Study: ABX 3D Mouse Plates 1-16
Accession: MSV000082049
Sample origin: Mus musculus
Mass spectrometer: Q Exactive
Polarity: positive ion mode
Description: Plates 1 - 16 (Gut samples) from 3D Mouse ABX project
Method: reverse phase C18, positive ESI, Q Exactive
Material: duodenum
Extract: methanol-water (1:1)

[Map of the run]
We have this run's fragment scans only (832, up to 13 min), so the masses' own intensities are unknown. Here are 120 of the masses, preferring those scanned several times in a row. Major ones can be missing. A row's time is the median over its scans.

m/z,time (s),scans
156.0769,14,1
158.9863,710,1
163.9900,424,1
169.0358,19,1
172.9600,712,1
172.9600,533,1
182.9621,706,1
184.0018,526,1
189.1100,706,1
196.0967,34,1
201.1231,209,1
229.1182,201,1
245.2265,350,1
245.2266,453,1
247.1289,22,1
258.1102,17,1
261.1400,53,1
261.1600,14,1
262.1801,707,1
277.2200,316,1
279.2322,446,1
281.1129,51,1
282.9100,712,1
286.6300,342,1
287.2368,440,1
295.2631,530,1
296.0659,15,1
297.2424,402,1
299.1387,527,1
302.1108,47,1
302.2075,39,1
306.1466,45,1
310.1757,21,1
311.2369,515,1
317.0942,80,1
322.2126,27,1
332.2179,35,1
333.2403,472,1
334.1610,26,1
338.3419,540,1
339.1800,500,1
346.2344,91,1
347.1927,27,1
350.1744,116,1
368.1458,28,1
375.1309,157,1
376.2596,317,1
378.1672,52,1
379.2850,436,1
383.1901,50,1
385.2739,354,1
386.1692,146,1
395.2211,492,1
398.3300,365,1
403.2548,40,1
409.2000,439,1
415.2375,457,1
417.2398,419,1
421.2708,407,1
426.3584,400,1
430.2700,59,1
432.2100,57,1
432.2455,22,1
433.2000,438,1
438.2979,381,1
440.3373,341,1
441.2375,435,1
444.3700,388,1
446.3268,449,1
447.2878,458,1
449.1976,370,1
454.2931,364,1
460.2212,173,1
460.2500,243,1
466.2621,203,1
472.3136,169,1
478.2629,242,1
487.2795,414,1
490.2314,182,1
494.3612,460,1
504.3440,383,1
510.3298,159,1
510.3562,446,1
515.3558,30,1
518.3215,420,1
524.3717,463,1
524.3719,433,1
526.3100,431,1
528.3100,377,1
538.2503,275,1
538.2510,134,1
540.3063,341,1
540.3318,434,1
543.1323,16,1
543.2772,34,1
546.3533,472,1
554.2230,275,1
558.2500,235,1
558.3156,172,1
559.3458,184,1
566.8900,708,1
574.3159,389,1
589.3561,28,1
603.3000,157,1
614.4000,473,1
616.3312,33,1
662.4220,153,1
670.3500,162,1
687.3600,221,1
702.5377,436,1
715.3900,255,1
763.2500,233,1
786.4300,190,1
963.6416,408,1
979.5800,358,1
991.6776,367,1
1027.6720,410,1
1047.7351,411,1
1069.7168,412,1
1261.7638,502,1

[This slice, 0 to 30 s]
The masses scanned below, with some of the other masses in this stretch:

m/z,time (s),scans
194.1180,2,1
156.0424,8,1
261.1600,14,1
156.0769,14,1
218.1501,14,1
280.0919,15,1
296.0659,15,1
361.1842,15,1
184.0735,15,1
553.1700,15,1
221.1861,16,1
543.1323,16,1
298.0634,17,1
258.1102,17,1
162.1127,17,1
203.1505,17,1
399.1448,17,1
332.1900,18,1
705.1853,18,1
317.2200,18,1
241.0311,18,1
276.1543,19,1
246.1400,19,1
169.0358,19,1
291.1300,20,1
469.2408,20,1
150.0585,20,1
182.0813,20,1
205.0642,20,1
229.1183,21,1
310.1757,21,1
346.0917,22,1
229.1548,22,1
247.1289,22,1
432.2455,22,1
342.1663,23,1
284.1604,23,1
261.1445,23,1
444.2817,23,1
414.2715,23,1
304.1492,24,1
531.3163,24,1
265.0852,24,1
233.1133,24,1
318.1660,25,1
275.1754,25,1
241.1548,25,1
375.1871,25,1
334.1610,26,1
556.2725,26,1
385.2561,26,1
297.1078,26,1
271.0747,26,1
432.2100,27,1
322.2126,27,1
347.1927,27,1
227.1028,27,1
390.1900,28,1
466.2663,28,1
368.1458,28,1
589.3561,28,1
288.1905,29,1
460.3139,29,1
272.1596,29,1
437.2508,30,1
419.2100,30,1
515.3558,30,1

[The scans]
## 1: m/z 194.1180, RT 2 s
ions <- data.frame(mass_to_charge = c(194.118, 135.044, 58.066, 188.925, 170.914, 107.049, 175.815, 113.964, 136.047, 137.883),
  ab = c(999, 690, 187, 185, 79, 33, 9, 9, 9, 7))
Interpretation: Tentatively (4-carboxyphenyl)methyl-trimethylazanium, C[N+](C)(C)Cc1ccc(C(=O)O)cc1 or a related isomer (C11H16NO2, [M]+). (p = 0.52).
Peaks:
- 58.066: C3H8N+ loss of C8H8O2
- 107.049: C7H7O+ loss of C4H9NO
- 135.044: C8H7O2+ loss of C3H9N
- 194.118: precursor
Chance of each structure for C11H16NO2 [M]+:
- (4-carboxyphenyl)methyl-trimethylazanium, C[N+](C)(C)Cc1ccc(C(=O)O)cc1 39%
- (3-carboxyphenyl)methyl-trimethylazanium, C[N+](C)(C)Cc1cccc(C(=O)O)c1 3%
- something else 58%

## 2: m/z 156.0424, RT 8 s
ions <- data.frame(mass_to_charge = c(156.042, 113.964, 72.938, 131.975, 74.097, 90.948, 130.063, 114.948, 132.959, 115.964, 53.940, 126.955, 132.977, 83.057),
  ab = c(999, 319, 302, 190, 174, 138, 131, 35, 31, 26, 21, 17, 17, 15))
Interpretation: Reads as inorganic or metal-containing ion. A better scan would help confirm this. (p = 0.76)

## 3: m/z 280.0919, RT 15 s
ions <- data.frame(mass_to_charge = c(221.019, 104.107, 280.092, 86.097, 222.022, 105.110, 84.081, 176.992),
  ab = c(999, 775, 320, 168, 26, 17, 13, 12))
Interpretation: C8H20NO6P, seen as [M+Na]+; assigned to Glycero-3-phosphocholine, C[N+](C)(C)CCOP(=O)([O-])OCC(O)CO. (p = 0.98). Likely class: Glycerophospholipids.
Peaks:
- 86.097: C5H12N+ loss of C3H8NaO6P
- 104.107: C5H14NO+ choline
- 221.019: C5H11NaO6P+ (*CCOP(=O)([O-])OCC(O)CO)
- 280.092: precursor
Chance of each structure for C8H20NO6P [M+Na]+:
- Glycero-3-phosphocholine, C[N+](C)(C)CCOP(=O)([O-])OCC(O)CO 98%
- something else 2%

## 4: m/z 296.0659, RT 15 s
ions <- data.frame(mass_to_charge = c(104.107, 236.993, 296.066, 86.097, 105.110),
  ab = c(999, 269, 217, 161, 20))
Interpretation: Elutes with scan 3, and together they fit one molecule, C8H20NO6P, as [M+Na]+ there and [M+K]+ here. Likely Glycero-3-phosphocholine, C[N+](C)(C)CCOP(=O)([O-])OCC(O)CO (C8H20NO6P, [M+K]+). (p = 0.87). Likely class: Glycerophospholipids.
Peaks:
- 86.097: C5H12N+
- 104.107: C5H14NO+ choline
- 236.993: C5H11KO6P+ (*CCOP(=O)([O-])OCC(O)CO)
- 296.066: precursor
Chance of each structure for C8H20NO6P [M+K]+:
- Glycero-3-phosphocholine, C[N+](C)(C)CCOP(=O)([O-])OCC(O)CO 87%
- something else 13%

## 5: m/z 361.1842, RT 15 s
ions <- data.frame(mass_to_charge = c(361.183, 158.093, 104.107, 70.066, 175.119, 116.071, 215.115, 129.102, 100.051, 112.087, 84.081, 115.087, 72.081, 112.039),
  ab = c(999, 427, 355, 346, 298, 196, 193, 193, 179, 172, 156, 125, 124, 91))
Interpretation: Ion formula probably C13H25N6O6+. (p = 0.69).
Peaks:
- 70.066: C4H8N+
- 72.081: C4H10N+
- 84.081: C5H10N+
- 100.051: C3H6N3O+
- 104.107: C5H14NO+
- 112.039: C5H6NO2+
- 112.087: C5H10N3+
- 115.087: C5H11N2O+
- 116.071: C5H10NO2+
- 129.102: C6H13N2O+
- 158.093: C6H12N3O2+
- 175.119: C6H15N4O2+ loss of C7H10N2O4
- 215.115: C8H15N4O3+ loss of C5H10N2O3
- 361.183: precursor

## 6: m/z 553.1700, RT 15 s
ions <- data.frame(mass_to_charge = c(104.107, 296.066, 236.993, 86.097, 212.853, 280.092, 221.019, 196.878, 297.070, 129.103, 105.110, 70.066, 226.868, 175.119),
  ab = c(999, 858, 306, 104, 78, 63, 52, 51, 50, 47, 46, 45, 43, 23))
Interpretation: Comes out with scan 3, and together they fit one molecule, C8H20NO6P, as [M+Na]+ there and [2M+K]+ here. From this scan alone: Small ions: 104.107 C5H14NO+, 86.097 C5H12N+. Often a marker: 104.107 (choline); isomers are possible. Formula: undetermined. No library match.

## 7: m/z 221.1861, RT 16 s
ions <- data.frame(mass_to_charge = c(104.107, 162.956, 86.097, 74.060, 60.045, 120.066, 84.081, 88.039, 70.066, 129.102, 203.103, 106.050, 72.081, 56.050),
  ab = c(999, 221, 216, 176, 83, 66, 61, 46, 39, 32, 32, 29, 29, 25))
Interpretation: Small ions: 120.066 C4H10NO3+, 104.107 C5H14NO+, 86.097 C5H12N+, 74.060 C3H8NO+, 60.045 C2H6NO+. Often a marker: 104.107 (choline), 86.097 (leucine or isoleucine immonium); isomers are possible. Tentative formulas, best first: C10H25N2O3+, score 0.44. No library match.

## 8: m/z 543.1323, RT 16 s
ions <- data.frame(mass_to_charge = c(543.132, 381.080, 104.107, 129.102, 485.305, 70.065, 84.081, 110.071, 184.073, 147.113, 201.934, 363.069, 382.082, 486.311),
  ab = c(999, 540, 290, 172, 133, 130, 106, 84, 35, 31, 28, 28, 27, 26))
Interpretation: Neutral losses: C6H10O5 to 381.080. Small ions: 147.113 C6H15N2O2+, 129.102 C6H13N2O+, 110.071 C5H8N3+, 104.107 C5H14NO+, 84.081 C5H10N+, 70.065 C4H8N+. Often a marker: 110.071 (histidine immonium), 104.107 (choline), 84.081 (lysine or pipecolate immonium); isomers are possible. Formula: undetermined. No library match.

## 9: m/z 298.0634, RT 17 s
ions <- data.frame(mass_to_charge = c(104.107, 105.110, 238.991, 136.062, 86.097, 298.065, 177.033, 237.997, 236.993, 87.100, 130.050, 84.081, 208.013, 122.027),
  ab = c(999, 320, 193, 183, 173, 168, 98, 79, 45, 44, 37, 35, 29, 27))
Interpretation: [M+K]+ of C8H20NO6P; best candidate, uncertain: Glycero-3-phosphocholine, C[N+](C)(C)CCOP(=O)([O-])OCC(O)CO. The selected precursor is its M+2 isotope peak. (p = 0.57)

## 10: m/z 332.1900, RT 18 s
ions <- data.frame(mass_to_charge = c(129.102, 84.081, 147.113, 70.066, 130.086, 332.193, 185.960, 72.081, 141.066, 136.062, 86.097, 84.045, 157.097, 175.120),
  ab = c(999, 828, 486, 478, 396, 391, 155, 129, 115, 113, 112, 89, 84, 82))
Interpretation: Small ions: 147.113 C6H15N2O2+, 136.062 C5H6N5+, 130.086 C6H12NO2+, 129.102 C6H13N2O+, 86.097 C5H12N+, 84.081 C5H10N+, 84.045 C4H6NO+, 72.081 C4H10N+, 70.066 C4H8N+. Often a marker: 84.081 (lysine or pipecolate immonium), 70.066 (proline immonium); isomers are possible. Formula: undetermined. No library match.

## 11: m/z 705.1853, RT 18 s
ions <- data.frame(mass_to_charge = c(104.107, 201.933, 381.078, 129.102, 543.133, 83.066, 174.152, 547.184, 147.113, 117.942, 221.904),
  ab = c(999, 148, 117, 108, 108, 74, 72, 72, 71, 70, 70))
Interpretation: Neutral losses: C6H10O5 to 543.133. Small ions: 147.113 C6H15N2O2+, 129.102 C6H13N2O+, 104.107 C5H14NO+. Often a marker: 104.107 (choline); isomers are possible. Formula: undetermined. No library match.

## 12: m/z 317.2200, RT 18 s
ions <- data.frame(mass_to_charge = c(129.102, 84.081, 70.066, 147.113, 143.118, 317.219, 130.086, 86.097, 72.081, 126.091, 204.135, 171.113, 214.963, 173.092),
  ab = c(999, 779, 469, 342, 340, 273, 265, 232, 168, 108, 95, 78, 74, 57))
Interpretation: Likely formula C14H28N4O4 ([M+H]+, ion C14H29N4O4+). (p = 0.98). Likely class: Polypeptides.
Peaks:
- 70.066: C4H8N+
- 72.081: C4H10N+
- 84.081: C5H10N+
- 86.097: C5H12N+
- 126.091: C7H12NO+ loss of C7H17N3O3
- 129.102: C6H13N2O+ loss of C8H16N2O3
- 130.086: C6H12NO2+ loss of C8H17N3O2
- 143.118: C7H15N2O+ loss of C7H14N2O3
- 147.113: C6H15N2O2+ loss of C8H14N2O2
- 171.113: C8H15N2O2+ loss of C6H14N2O2
- 173.092: C7H13N2O3+ loss of C7H16N2O
- 204.135: C8H18N3O3+ loss of C6H11NO
- 317.219: precursor
Chance of each structure for C14H28N4O4 [M+H]+:
- leucylglycyllysine, CC(C)CC(N)C(=O)NCC(=O)NC(CCCCN)C(=O)O 9%
- isoleucylglycyllysine, CCC(C)C(N)C(=O)NCC(=O)NC(CCCCN)C(=O)O 7%
- glycylisoleucyllysine, CCC(C)C(NC(=O)CN)C(=O)NC(CCCCN)C(=O)O 4%
- something else 80%

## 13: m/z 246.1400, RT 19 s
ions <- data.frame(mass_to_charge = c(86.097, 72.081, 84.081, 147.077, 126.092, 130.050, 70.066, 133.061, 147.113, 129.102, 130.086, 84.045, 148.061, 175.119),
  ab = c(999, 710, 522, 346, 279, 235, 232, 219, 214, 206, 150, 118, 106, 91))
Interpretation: Small ions: 129.102 C6H13N2O+. Formula: undetermined. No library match.

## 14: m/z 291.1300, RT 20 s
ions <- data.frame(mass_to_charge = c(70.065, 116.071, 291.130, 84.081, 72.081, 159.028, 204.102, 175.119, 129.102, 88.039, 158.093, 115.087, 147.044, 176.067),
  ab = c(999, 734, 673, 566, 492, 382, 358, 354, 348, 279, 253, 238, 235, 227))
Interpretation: [M+H]+ of C10H18N4O6; best candidate, uncertain: Argininosuccinic acid, N=C(NCCCC(N)C(=O)O)NC(CC(=O)O)C(=O)O. (p = 0.69).
Peaks:
- 70.065: C4H8N+
- 72.081: C4H10N+
- 84.081: C5H10N+
- 88.039: C3H6NO2+
- 115.087: C5H11N2O+ loss of C5H8N2O5
- 116.071: C5H10NO2+ loss of C5H9N3O4
- 129.102: C6H13N2O+ loss of C4H6N2O5
- 158.093: C6H12N3O2+ loss of C4H7NO4
- 159.028: C6H7O5+ loss of C4H12N4O
- 175.119: C6H15N4O2+ loss of C4H4O4
- 176.067: C5H10N3O4+ loss of C5H9NO2
- 291.130: precursor
Chance of each structure for C10H18N4O6 [M+H]+:
- Argininosuccinic acid, N=C(NCCCC(N)C(=O)O)NC(CC(=O)O)C(=O)O 72%
- something else 28%

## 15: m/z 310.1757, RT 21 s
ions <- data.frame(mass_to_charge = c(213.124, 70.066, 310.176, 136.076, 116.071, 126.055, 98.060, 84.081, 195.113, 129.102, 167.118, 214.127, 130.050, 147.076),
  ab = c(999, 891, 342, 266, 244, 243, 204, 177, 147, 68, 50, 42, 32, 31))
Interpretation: Likely Pro-Pro-Pro, O=C(O)C1CCCN1C(=O)C1CCCN1C(=O)C1CCCN1 or a close isomer (C15H23N3O4, [M+H]+). (p = 0.77).
Peaks:
- 70.066: C4H8N+
- 84.081: C5H10N+
- 98.060: C5H8NO+
- 116.071: C5H10NO2+ loss of C10H14N2O2
- 126.055: C6H8NO2+ loss of C9H16N2O2
- 129.102: C6H13N2O+ loss of C9H11NO3
- 136.076: C8H10NO+ loss of C7H14N2O3
- 167.118: C9H15N2O+ loss of C6H9NO3
- 195.113: C10H15N2O2+ loss of C5H9NO2
- 213.124: C10H17N2O3+ loss of C5H7NO
- 310.176: precursor

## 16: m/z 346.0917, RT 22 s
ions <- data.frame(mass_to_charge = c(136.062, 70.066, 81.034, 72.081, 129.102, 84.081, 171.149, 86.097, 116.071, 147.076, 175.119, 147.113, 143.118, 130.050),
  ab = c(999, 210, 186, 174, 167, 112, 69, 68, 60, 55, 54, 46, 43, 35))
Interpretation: Tentatively COP(=O)(O)OCC1OC(n2cnc3c(N)ncnc32)CC1O or a related isomer (C11H16N5O6P, [M+H]+). (p = 0.51).
Peaks:
- 70.066: C4H8N+
- 72.081: C4H10N+
- 81.034: C5H5O+
- 84.081: C5H10N+
- 86.097: C5H12N+
- 116.071: C5H10NO2+
- 129.102: C6H13N2O+
- 136.062: C5H6N5+
- 143.118: C7H15N2O+
- 147.076: C5H11N2O3+ loss of C6H6N3O3P
Chance of each structure for C11H16N5O6P [M+H]+:
- COP(=O)(O)OCC1OC(n2cnc3c(N)ncnc32)CC1O 13%
- COC1CC(n2cnc3c(N)ncnc32)OC1COP(=O)(O)O 13%
- something else 74%

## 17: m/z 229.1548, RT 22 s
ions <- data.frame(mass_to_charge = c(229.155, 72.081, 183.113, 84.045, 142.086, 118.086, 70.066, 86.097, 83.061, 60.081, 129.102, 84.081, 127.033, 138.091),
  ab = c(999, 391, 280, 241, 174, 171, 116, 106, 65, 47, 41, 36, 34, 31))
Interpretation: Likely Tmap, CC(C(=O)N1CCCC1C(=O)[O-])[N+](C)(C)C (C11H21N2O3, [M]+). (p = 0.72). Likely class: Carboxylic acids and derivatives.
Peaks:
- 60.081: C3H10N+ protonated trimethylamine
- 70.066: C4H8N+ pyrrolinium (proline/pyrrolidine immonium)
- 72.081: C4H10N+ loss of C7H11NO3
- 83.061: C4H7N2+ loss of C7H14O3
- 84.045: C4H6NO+ loss of C7H15NO2
- 84.081: C5H10N+ loss of C6H11NO3
- 86.097: C5H12N+ loss of C6H9NO3
- 118.086: C5H12NO2+ loss of C6H9NO
- 129.102: C6H13N2O+ loss of C5H8O2
- 138.091: C8H12NO+ loss of C3H9NO2
- 142.086: C7H12NO2+ loss of C4H9NO
- 183.113: C9H15N2O2+ loss of C2H6O
- 229.155: precursor
Chance of each structure for C11H20N2O3 [M]+:
- Tmap, CC(C(=O)N1CCCC1C(=O)[O-])[N+](C)(C)C 72%
- something else 28%

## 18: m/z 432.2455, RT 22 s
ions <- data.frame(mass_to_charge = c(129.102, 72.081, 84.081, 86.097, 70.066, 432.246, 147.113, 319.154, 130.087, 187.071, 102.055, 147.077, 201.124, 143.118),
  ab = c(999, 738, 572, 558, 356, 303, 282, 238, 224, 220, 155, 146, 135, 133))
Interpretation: Ion formula probably C18H34N5O7+. (p = 0.62).
Peaks:
- 70.066: C4H8N+
- 72.081: C4H10N+
- 84.081: C5H10N+
- 86.097: C5H12N+
- 102.055: C4H8NO2+
- 129.102: C6H13N2O+
- 130.087: C6H12NO2+
- 143.118: C7H15N2O+
- 147.077: C5H11N2O3+
- 147.113: C6H15N2O2+
- 187.071: C7H11N2O4+
- 201.124: C9H17N2O3+
- 319.154: C16H21N3O4+•
- 432.246: precursor

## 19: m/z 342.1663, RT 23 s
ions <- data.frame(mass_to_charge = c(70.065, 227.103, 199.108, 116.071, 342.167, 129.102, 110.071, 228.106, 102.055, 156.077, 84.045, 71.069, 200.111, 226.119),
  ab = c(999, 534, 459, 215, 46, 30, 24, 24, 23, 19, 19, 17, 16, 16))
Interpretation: Likely Pro-Glu-Pro, O=C(O)CCC(NC(=O)C1CCCN1)C(=O)N1CCCC1C(=O)O or a close isomer (C15H23N3O6, [M+H]+). (p = 0.73).
Peaks:
- 70.065: C4H8N+
- 116.071: C5H10NO2+
- 199.108: C9H15N2O3+ loss of C6H9NO3
- 227.103: C10H15N2O4+ loss of C5H9NO2
- 342.167: precursor

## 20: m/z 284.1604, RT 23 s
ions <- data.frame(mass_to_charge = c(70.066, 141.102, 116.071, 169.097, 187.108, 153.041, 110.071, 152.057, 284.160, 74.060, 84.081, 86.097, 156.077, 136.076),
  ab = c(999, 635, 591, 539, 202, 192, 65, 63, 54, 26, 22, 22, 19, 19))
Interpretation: Tentatively Pro-Ala-Pro, CC(NC(=O)C1CCCN1)C(=O)N1CCCC1C(=O)O or a related isomer (C13H21N3O4, [M+H]+). (p = 0.66).
Peaks:
- 70.066: C4H8N+
- 110.071: C5H8N3+ loss of C8H14O4
- 116.071: C5H10NO2+ loss of C8H12N2O2
- 141.102: C7H13N2O+ loss of C6H9NO3
- 169.097: C8H13N2O2+ loss of C5H9NO2
- 187.108: C8H15N2O3+ loss of C5H7NO
- 284.160: precursor

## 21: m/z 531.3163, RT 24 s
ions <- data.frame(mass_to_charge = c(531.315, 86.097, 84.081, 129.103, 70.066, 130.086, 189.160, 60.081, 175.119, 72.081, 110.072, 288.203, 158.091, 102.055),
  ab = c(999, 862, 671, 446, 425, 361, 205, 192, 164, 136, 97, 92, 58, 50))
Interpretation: Small ions: 130.086 C6H12NO2+, 129.103 C6H13N2O+, 110.072 C5H8N3+, 102.055 C4H8NO2+, 86.097 C5H12N+, 84.081 C5H10N+, 72.081 C4H10N+, 70.066 C4H8N+, 60.081 C3H10N+. Often a marker: 86.097 (leucine or isoleucine immonium), 84.081 (lysine or pipecolate immonium), 70.066 (proline immonium); isomers are possible. Formula: undetermined. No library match.

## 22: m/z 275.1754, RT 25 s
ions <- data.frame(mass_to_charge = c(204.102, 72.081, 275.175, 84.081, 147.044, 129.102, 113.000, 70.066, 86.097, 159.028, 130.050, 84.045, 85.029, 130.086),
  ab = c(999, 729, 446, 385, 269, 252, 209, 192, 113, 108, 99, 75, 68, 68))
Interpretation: Tentative formulas, best first: C16H23N2O2+, score 0.90. If right, neutral C16H22N2O2, [M+H]+. Assuming C16H23N2O2+: peaks explained: 204.102 C12H14NO2+, 147.044 C9H7O2+, 130.086 C6H12NO2+, 129.102 C6H13N2O+, 86.097 C5H12N+, 85.029 C4H5O2+, 84.081 C5H10N+, 84.045 C4H6NO+, 72.081 C4H10N+, 70.066 C4H8N+. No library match.

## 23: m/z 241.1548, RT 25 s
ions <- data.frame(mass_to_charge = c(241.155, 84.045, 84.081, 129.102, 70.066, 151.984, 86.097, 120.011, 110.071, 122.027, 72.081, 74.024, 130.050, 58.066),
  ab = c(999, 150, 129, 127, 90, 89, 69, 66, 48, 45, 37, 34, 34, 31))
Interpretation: Composition C12H21N2O3+; not identified further. (p = 0.94). Likely class: Carboxylic acids and derivatives. A better scan would help confirm this.
Peaks:
- 58.066: C3H8N+ loss of C9H13NO3
- 70.066: C4H8N+ loss of C8H13NO3
- 72.081: C4H10N+ loss of C8H11NO3
- 74.024: C2H4NO2+ loss of C10H17NO
- 84.045: C4H6NO+ loss of C8H15NO2
- 84.081: C5H10N+ loss of C7H11NO3
- 86.097: C5H12N+ loss of C7H9NO3
- 129.102: C6H13N2O+ loss of C6H8O2
- 130.050: C5H8NO3+ loss of C7H13N
- 241.155: precursor
Chance of each structure for C12H20N2O3 [M+H]+:
- 6-amino-2-(hex-5-ynoylamino)hexanoic acid, C#CCCCC(=O)NC(CCCCN)C(=O)O 10%
- O=C(NC1(C(=O)O)CCCC1)C1CCCCN1 5%
- something else 85%

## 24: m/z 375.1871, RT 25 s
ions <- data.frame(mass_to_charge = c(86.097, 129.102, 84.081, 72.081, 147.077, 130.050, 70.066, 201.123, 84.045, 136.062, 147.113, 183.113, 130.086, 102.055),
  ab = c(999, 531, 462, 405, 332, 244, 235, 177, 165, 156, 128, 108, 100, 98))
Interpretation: Tentatively Asp-Leu-Gln, CC(C)CC(NC(=O)C(N)CC(=O)O)C(=O)NC(CCC(N)=O)C(=O)O or a related isomer (C15H26N4O7, [M+H]+). (p = 0.51).
Peaks:
- 70.066: C4H8N+
- 72.081: C4H10N+
- 84.045: C4H6NO+
- 84.081: C5H10N+
- 86.097: C5H12N+
- 102.055: C4H8NO2+
- 129.102: C6H13N2O+
- 130.050: C5H8NO3+
- 130.086: C6H12NO2+
- 147.077: C5H11N2O3+
- 147.113: C6H15N2O2+
- 183.113: C9H15N2O2+ loss of C6H12N2O5
- 201.123: C9H17N2O3+ loss of C6H10N2O4

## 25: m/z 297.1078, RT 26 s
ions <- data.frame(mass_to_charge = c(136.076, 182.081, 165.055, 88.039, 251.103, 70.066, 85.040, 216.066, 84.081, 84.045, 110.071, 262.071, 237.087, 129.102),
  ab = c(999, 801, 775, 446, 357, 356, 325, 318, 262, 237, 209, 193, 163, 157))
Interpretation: Likely Aspartyltyrosine, NC(CC(=O)O)C(=O)NC(Cc1ccc(O)cc1)C(=O)O or a close isomer (C13H16N2O6, [M+H]+). (p = 0.77).
Peaks:
- 70.066: C4H8N+
- 84.045: C4H6NO+
- 84.081: C5H10N+
- 85.040: C3H5N2O+
- 88.039: C3H6NO2+
- 129.102: C6H13N2O+ loss of C7H4O5
- 136.076: C8H10NO+ loss of C5H7NO5
- 165.055: C9H9O3+ loss of C4H8N2O3
- 182.081: C9H12NO3+ loss of C4H5NO3
- 216.066: C12H10NO3+
- 237.087: C11H13N2O4+ loss of C2H4O2
- 251.103: C12H15N2O4+ loss of CH2O2
- 262.071: C13H12NO5+ loss of H2O + NH3

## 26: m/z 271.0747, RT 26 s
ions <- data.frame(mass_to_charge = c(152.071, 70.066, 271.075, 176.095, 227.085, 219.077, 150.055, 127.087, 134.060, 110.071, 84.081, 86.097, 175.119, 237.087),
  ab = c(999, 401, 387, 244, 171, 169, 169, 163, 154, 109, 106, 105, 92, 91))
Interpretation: Ion formula probably C11H15N2O4S+. (p = 0.77).
Peaks:
- 70.066: C4H8N+
- 84.081: C5H10N+ loss of C6H5NO4S
- 86.097: C5H12N+ loss of C6H3NO4S
- 127.087: C6H11N2O+ loss of C5H4O3S
- 134.060: C8H8NO+ loss of C3H7NO3S
- 150.055: C8H8NO2+ loss of C3H7NO2S
- 152.071: C8H10NO2+ loss of C3H5NO2S
- 176.095: C10H12N2O+•
- 219.077: C11H11N2O3+
- 227.085: C10H15N2O2S+ loss of CO2
- 237.087: C11H13N2O4+ loss of H2S
- 271.075: precursor
Chance of each structure for C11H14N2O4S [M+H]+:
- Cc1ncc(CO)c(C2NC(C(=O)O)CS2)c1O 35%
- Cc1ncc(CO)c(C=NC(CS)C(=O)O)c1O (in silico) 5%
- something else 60%

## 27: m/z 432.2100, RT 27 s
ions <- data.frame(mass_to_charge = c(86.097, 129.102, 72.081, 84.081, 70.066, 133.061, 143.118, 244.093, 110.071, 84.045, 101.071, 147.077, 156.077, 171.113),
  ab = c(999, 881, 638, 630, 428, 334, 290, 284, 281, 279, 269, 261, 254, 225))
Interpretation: Likely formula C17H29N5O8 ([M+H]+, ion C17H30N5O8+). A better scan would help confirm this. (p = 0.90).
Peaks:
- 70.066: C4H8N+
- 72.081: C4H10N+
- 84.045: C4H6NO+
- 84.081: C5H10N+
- 86.097: C5H12N+
- 101.071: C4H9N2O+
- 110.071: C5H8N3+
- 129.102: C6H13N2O+
- 133.061: C4H9N2O3+
- 143.118: C7H15N2O+
- 147.077: C5H11N2O3+
- 156.077: C6H10N3O2+
- 171.113: C8H15N2O2+
- 244.093: C9H14N3O5+ loss of C8H16N2O3
Chance of each structure for C17H29N5O8 [M+H]+:
- CC(NC(=O)C(CCC(N)=O)NC(=O)C(N)CC(=O)O)C(=O)NC(C(=O)O)C(C)C (in silico) 15%
- something else 85%

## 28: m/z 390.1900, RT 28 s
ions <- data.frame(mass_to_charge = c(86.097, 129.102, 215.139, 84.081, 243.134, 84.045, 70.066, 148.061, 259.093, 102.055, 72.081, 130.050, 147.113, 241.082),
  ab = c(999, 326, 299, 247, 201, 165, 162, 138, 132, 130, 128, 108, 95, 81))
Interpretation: Small ions: 147.113 C6H15N2O2+, 130.050 C5H8NO3+, 129.102 C6H13N2O+, 102.055 C4H8NO2+, 86.097 C5H12N+, 84.081 C5H10N+, 84.045 C4H6NO+, 72.081 C4H10N+, 70.066 C4H8N+. Often a marker: 86.097 (leucine or isoleucine immonium), 84.081 (lysine or pipecolate immonium), 84.045 (glutamate or glutamine fragment); isomers are possible. Formula: undetermined. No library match.

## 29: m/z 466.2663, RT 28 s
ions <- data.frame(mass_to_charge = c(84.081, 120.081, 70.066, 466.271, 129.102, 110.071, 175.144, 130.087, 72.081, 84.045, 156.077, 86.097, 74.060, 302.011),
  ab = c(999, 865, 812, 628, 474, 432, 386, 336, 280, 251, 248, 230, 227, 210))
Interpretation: Small ions: 130.087 C6H12NO2+, 129.102 C6H13N2O+, 120.081 C8H10N+, 110.071 C5H8N3+, 86.097 C5H12N+, 84.081 C5H10N+, 84.045 C4H6NO+, 74.060 C3H8NO+, 72.081 C4H10N+, 70.066 C4H8N+. Often a marker: 120.081 (phenylalanine immonium), 110.071 (histidine immonium), 86.097 (leucine or isoleucine immonium); isomers are possible. Tentative formulas, best first: C22H36N5O6+, score 0.23. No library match.

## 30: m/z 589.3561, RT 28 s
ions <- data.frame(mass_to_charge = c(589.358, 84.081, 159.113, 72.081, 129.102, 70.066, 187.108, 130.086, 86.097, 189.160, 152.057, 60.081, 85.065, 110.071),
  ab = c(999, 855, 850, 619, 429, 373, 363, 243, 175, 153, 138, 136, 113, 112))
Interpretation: Ion formula probably C26H49N6O9+. Another ion of the same compound would help confirm this. (p = 0.60).
Peaks:
- 60.081: C3H10N+
- 70.066: C4H8N+
- 72.081: C4H10N+
- 84.081: C5H10N+
- 85.065: C5H9O+
- 86.097: C5H12N+
- 110.071: C5H8N3+
- 129.102: C6H13N2O+
- 130.086: C6H12NO2+
- 152.057: C5H6N5O+
- 159.113: C7H15N2O2+
- 187.108: C8H15N2O3+
- 189.160: C9H21N2O2+
- 589.358: precursor

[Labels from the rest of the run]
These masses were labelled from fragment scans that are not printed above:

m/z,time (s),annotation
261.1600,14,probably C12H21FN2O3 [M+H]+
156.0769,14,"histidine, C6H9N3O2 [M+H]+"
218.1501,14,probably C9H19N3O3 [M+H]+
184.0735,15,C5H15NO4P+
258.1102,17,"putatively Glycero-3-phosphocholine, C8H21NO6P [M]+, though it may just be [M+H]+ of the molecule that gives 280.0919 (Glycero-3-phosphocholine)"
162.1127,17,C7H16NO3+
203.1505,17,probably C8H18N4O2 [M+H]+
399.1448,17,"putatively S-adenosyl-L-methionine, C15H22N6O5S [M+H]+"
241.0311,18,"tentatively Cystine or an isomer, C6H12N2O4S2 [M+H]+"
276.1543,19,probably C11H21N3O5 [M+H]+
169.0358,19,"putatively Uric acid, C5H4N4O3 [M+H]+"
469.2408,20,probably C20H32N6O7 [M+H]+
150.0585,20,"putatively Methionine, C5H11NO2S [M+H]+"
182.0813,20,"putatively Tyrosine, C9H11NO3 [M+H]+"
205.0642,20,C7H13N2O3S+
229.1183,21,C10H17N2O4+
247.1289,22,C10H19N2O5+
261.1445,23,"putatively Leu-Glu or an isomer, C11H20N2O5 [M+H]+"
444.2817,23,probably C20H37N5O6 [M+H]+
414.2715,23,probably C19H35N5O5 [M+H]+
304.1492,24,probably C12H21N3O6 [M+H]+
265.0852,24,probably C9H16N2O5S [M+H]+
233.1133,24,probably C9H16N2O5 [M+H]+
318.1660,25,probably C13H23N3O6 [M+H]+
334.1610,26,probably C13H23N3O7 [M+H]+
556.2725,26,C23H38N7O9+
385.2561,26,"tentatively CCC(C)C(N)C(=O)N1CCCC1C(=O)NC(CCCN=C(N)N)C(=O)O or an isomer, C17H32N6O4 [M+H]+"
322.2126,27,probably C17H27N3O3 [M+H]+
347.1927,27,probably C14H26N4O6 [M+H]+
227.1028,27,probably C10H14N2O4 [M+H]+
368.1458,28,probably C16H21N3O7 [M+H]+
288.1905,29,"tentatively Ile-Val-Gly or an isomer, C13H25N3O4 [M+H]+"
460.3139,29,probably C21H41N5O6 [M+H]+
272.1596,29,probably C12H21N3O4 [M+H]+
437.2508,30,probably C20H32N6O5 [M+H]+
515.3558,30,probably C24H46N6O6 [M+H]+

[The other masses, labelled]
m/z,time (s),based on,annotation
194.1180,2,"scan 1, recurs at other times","tentatively (4-carboxyphenyl)methyl-trimethylazanium or an isomer, C11H16NO2 [M]+, usually a lab contaminant (perhaps background, or a peak's tail)"
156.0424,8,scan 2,probably an inorganic or metal-containing ion
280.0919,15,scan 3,"Glycero-3-phosphocholine, C8H20NO6P [M+Na]+"
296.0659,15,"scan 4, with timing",probably [M+K]+ of the molecule that gives 280.0919 (Glycero-3-phosphocholine)
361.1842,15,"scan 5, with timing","tentatively C13H25N6O6+, though it may just be [M+2Na-H]+ of the molecule that gives 317.2200 (C14H28N4O4)"
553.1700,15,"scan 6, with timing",probably [2M+K]+ of the molecule that gives 280.0919 (Glycero-3-phosphocholine)
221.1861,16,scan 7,no label
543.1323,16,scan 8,no label
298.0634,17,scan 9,perhaps an isotope peak of C8H20KNO6P+
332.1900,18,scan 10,no label
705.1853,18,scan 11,no label
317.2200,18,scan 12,probably C14H28N4O4 [M+H]+
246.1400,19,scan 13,no label
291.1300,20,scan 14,"tentatively Argininosuccinic acid, C10H18N4O6 [M+H]+"
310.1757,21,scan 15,"likely Pro-Pro-Pro or an isomer, C15H23N3O4 [M+H]+"
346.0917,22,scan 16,"tentatively COP(=O)(O)OCC1OC(n2cnc3c(N)ncnc32)CC1O or an isomer, C11H16N5O6P [M+H]+"
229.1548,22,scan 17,"likely Tmap, C11H21N2O3 [M]+"
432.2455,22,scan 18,tentatively C18H34N5O7+
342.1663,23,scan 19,"likely Pro-Glu-Pro or an isomer, C15H23N3O6 [M+H]+"
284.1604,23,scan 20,"tentatively Pro-Ala-Pro or an isomer, C13H21N3O4 [M+H]+"
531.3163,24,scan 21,no label
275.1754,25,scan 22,no label
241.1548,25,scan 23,probably C12H21N2O3+
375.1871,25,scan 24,"tentatively Asp-Leu-Gln or an isomer, C15H26N4O7 [M+H]+"
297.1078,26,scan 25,"likely Aspartyltyrosine or an isomer, C13H16N2O6 [M+H]+"
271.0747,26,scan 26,tentatively C11H15N2O4S+
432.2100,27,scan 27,probably C17H29N5O8 [M+H]+
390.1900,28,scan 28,no label
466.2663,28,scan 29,no label
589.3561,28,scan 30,tentatively C26H49N6O9+
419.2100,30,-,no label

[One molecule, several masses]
- At 15 s, 3 masses probably come from one molecule, Glycero-3-phosphocholine (C8H20NO6P): 280.0919 [M+Na]+, 296.0659 [M+K]+ and 553.1700 [2M+K]+.